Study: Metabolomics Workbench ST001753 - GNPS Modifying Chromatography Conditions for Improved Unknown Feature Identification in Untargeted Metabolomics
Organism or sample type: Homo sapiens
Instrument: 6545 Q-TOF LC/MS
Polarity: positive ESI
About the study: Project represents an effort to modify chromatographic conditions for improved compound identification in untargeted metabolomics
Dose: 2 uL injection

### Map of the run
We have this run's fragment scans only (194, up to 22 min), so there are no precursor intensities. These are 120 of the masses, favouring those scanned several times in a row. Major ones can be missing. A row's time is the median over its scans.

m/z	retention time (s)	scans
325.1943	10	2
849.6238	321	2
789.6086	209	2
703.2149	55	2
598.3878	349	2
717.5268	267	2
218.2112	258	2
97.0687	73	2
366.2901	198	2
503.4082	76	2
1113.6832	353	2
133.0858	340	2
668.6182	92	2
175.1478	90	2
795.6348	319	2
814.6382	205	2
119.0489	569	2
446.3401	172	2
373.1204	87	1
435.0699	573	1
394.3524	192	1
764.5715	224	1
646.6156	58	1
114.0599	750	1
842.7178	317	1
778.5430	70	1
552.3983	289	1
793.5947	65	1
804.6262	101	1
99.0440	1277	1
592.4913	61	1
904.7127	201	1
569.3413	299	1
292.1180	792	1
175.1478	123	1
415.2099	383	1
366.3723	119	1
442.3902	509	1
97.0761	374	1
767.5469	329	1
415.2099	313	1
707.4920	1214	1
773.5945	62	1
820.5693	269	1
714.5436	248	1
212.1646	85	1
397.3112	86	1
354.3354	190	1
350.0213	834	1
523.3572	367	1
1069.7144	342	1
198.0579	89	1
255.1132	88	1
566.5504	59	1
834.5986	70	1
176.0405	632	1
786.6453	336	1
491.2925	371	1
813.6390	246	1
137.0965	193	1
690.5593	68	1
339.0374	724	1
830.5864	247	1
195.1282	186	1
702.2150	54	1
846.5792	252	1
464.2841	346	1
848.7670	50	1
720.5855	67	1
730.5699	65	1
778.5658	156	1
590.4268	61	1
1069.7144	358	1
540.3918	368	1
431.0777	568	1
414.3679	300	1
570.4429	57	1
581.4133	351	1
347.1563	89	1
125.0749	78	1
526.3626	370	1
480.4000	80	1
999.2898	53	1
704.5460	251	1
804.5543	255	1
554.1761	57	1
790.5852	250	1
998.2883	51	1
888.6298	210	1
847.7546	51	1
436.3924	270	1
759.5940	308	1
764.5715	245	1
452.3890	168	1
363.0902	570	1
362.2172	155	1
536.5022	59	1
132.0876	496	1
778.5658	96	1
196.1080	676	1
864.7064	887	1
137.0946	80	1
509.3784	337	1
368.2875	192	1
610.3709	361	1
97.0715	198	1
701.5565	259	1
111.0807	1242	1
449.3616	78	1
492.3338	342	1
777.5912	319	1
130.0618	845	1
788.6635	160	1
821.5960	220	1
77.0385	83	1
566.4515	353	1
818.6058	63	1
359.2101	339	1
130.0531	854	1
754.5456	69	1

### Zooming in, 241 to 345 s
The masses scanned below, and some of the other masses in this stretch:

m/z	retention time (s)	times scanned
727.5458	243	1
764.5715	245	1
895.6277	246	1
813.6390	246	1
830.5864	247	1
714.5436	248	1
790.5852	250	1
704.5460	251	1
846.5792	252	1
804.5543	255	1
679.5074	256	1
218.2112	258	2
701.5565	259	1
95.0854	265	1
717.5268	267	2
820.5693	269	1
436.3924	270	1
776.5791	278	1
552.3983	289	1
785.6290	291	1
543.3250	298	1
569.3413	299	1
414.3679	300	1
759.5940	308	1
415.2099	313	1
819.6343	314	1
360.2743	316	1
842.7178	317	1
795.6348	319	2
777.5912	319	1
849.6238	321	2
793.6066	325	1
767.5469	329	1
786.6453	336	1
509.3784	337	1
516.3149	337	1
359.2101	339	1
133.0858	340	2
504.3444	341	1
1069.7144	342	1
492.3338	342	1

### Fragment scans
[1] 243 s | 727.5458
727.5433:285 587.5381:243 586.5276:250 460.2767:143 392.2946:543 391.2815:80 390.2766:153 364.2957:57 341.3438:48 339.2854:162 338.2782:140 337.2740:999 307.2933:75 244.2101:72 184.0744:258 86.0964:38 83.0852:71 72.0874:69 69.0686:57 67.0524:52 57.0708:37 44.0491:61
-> Neutral losses: C2H8NO4P to 586.5276. By mass alone: 83.0852 C6H11+, 69.0686 C5H9+, 44.0491 C2H6N+. Candidate ion formulas, none certain: C38H76N2NaO9+ 0.10.

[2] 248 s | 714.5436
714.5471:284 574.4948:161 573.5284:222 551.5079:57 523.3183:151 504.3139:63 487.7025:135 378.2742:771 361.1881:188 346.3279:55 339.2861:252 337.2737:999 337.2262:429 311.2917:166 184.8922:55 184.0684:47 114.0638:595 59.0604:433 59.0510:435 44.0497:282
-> By mass alone: 59.0604 C2H7N2+, 44.0497 C2H6N+.

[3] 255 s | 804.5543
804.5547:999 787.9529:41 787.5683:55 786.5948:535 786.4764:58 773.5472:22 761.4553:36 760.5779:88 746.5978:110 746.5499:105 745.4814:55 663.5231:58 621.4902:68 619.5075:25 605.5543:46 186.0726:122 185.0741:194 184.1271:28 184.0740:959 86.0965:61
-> Likely formula C46H78NO8P ([M+H]+, ion C46H79NO8P+). Class: Glycerophospholipids.
Peak assignments:
86.0965 C5H12N+
745.4814 C43H70O8P+ (C3H9N lost)
804.5547 C46H79NO8P+ precursor

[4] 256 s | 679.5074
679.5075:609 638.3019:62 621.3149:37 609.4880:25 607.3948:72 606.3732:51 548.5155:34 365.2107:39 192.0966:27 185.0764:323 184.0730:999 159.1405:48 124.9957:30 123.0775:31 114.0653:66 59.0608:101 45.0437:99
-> By mass alone: 114.0653 C4H8N3O+, 59.0608 C2H7N2+.

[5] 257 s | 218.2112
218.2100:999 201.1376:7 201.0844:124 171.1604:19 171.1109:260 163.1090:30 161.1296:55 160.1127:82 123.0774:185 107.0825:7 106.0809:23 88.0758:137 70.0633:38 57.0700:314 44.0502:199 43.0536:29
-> Likely formula C12H27NO2 ([M+H]+, ion C12H28NO2+).

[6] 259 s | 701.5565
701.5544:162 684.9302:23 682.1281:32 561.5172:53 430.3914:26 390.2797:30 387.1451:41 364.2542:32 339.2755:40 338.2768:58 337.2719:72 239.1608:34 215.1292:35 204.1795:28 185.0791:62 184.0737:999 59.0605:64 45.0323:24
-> Fragments are those of a sphingomyelin. Mass fits SM 34:2;O2, C39H77N2O6P, as [M+H]+.
Peak assignments:
59.0605 C2H7N2+
337.2719 C21H37O3+
339.2755 C16H40N2O3P+
701.5544 C39H78N2O6P+ precursor

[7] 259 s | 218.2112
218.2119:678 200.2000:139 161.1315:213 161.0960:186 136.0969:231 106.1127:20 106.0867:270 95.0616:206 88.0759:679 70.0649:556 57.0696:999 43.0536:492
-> Ion formula C12H28NO2+; adduct and structure open.
Peak assignments:
43.0536 C3H7+ (C9H21NO2 lost)
57.0696 C4H9+ (C8H19NO2 lost)
200.2000 C12H26NO+ (H2O lost)
218.2119 C12H28NO2+ precursor

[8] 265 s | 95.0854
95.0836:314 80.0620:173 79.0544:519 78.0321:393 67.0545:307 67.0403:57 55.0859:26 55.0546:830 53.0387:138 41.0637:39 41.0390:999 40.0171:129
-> Ion formula C7H11+; adduct and structure open.
Peak assignments:
41.0390 C3H5+ (C4H6 lost)
53.0387 C4H5+ (C3H6 lost)
55.0546 C4H7+ (C3H4 lost)
67.0545 C5H7+ (C2H4 lost)
79.0544 C6H7+ (CH4 lost)

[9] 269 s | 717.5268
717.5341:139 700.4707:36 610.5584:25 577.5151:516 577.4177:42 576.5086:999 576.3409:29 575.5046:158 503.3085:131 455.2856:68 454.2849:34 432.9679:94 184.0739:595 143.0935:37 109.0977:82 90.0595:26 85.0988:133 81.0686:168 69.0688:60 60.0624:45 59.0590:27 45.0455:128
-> Neutral losses: C2H8NO4P to 576.5086. By mass alone: 69.0688 C5H9+.

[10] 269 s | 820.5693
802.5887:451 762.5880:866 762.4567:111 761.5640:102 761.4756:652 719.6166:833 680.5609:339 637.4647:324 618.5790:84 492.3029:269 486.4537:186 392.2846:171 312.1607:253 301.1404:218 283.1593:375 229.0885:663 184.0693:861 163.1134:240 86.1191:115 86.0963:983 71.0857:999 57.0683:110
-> Tentative composition C43H83NO11P+.

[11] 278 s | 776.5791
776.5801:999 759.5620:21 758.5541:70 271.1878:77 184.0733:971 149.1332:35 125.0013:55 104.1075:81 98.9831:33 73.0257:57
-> A weak lead: PC 34:1;O, C42H82NO9P, [M+H]+.
Peak assignments:
104.1075 C5H14NO+
776.5801 C42H83NO9P+ precursor

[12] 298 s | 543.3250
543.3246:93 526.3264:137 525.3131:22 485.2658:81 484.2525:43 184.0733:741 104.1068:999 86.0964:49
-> By mass alone: 104.1068 C5H14NO+. Commonly read as 104.1068 (choline), though other structures fit. Candidate ion formulas, none certain: C34H43N2O4+ 0.23.

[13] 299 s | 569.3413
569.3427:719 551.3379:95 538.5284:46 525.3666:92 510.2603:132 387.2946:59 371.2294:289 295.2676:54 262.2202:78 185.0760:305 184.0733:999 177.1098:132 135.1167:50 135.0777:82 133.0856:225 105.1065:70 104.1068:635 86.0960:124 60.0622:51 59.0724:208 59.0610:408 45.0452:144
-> By mass alone: 135.1167 C10H15+, 104.1068 C5H14NO+, 86.0960 C5H12N+, 59.0610 C2H7N2+. Commonly read as 104.1068 (choline), though other structures fit.

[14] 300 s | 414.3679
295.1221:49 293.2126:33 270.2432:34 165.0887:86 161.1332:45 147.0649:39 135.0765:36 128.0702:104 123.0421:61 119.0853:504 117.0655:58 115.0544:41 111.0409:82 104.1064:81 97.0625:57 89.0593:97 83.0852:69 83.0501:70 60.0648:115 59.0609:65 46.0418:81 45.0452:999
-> By mass alone: 119.0853 C9H11+, 104.1064 C5H14NO+, 89.0593 C4H9O2+, 83.0852 C6H11+, 83.0501 C5H7O+, 59.0609 C2H7N2+. Candidate ion formulas, none certain: C23H48N3O3+ 0.23.

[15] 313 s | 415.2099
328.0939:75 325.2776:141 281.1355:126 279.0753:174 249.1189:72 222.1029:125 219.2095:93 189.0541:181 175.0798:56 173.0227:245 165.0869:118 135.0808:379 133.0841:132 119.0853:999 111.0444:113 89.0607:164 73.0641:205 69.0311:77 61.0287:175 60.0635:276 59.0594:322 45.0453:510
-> Tentative composition C24H31O6+.
Peak assignments:
61.0287 C2H5O2+
73.0641 C4H9O+
111.0444 C6H7O2+
119.0853 C9H11+
135.0808 C9H11O+
189.0541 C11H9O3+
219.2095 C16H27+ (C8H4O6 lost)
222.1029 C16H14O+•

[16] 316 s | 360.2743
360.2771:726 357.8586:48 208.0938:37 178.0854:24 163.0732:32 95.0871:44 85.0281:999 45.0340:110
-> Ion formula C19H38NO5+; adduct and structure open.
Peak assignments:
45.0340 C2H5O+
85.0281 C4H5O2+
360.2771 C19H38NO5+ precursor

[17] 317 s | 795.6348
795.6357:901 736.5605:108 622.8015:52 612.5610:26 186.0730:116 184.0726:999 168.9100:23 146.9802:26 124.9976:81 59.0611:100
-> Neutral losses: C3H9N to 736.5605. By mass alone: 59.0611 C2H7N2+.

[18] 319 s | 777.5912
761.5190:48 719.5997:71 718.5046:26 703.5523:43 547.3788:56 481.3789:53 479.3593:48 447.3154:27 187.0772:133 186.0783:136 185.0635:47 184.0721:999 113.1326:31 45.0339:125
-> Likely formula C45H81N2O6P ([M+H]+, ion C45H82N2O6P+).
Peak assignments:
45.0339 C2H5O+
479.3593 C24H52N2O5P+
703.5523 C42H76N2O4P+ (C3H6O2 lost)

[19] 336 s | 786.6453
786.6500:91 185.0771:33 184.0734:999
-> Likely formula C44H85N2O6P ([M+NH4]+, ion C44H89N3O6P+).

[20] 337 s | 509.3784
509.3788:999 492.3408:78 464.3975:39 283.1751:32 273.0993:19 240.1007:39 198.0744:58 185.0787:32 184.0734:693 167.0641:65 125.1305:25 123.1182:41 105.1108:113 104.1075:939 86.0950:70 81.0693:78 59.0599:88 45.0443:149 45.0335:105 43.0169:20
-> By mass alone: 104.1075 C5H14NO+, 81.0693 C6H9+, 59.0599 C2H7N2+, 45.0335 C2H5O+. Commonly read as 104.1075 (choline), though other structures fit.

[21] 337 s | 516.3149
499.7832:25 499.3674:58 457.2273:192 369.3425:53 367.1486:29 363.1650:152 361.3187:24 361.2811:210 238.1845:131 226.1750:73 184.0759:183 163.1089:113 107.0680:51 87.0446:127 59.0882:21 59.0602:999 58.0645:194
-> By mass alone: 87.0446 C4H7O2+, 59.0602 C2H7N2+, 58.0645 C3H8N+.

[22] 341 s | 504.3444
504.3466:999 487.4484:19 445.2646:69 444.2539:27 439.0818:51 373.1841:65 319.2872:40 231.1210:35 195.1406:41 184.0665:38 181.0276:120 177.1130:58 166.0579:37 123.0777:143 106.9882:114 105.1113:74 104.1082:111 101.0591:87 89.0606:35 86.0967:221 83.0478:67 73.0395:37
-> By mass alone: 89.0606 C4H9O2+, 86.0967 C5H12N+, 73.0395 C2H5N2O+. Commonly read as 89.0606 (polyethylene glycol unit), 86.0967 (leucine or isoleucine immonium), though other structures fit.

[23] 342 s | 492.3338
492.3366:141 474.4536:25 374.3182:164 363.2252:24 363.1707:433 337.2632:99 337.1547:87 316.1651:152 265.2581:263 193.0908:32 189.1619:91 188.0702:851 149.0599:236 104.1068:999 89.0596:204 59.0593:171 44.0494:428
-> By mass alone: 104.1068 C5H14NO+, 89.0596 C4H9O2+, 59.0593 C2H7N2+, 44.0494 C2H6N+. Commonly read as 104.1068 (choline), 89.0596 (polyethylene glycol unit), though other structures fit.

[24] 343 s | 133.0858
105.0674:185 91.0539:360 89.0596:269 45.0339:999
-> Tentatively Paraldehyde, CC1OC(C)OC(C)O1 (C6H12O3, [M+H]+).
Structure candidates for C6H12O3 [M+H]+, most likely first:
Paraldehyde, CC1OC(C)OC(C)O1: 0.60
none of these: 0.40
Peak assignments:
45.0339 C2H5O+ (C4H8O2 lost)
89.0596 C4H9O2+ (C2H4O lost)

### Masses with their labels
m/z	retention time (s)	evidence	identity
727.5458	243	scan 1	unlabelled
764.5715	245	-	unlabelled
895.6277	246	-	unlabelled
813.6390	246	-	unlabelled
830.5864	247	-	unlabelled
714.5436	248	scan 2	unlabelled
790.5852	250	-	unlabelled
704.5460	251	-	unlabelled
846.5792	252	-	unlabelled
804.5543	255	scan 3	probably C46H78NO8P [M+H]+
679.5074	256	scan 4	unlabelled
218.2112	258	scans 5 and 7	probably C12H27NO2 [M+H]+
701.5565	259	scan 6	SM 34:2;O2, C39H77N2O6P [M+H]+
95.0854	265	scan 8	C7H11+
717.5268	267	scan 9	unlabelled
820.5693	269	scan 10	tentatively C43H83NO11P+
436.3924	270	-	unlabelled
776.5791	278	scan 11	tentatively PC 34:1;O, C42H82NO9P [M+H]+
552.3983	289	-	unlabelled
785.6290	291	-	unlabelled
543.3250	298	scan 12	unlabelled
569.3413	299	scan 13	unlabelled
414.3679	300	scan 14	unlabelled
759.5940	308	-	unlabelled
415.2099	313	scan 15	tentatively C24H31O6+
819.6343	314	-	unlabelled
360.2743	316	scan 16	C19H38NO5+
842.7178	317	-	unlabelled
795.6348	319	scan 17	unlabelled
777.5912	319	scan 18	probably C45H81N2O6P [M+H]+
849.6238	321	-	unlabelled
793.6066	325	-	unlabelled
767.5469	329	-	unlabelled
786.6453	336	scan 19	probably C44H85N2O6P [M+NH4]+
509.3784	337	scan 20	unlabelled
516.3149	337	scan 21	unlabelled
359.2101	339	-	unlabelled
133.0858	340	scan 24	tentatively Paraldehyde, C6H12O3 [M+H]+
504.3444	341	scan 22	unlabelled
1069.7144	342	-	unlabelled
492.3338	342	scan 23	unlabelled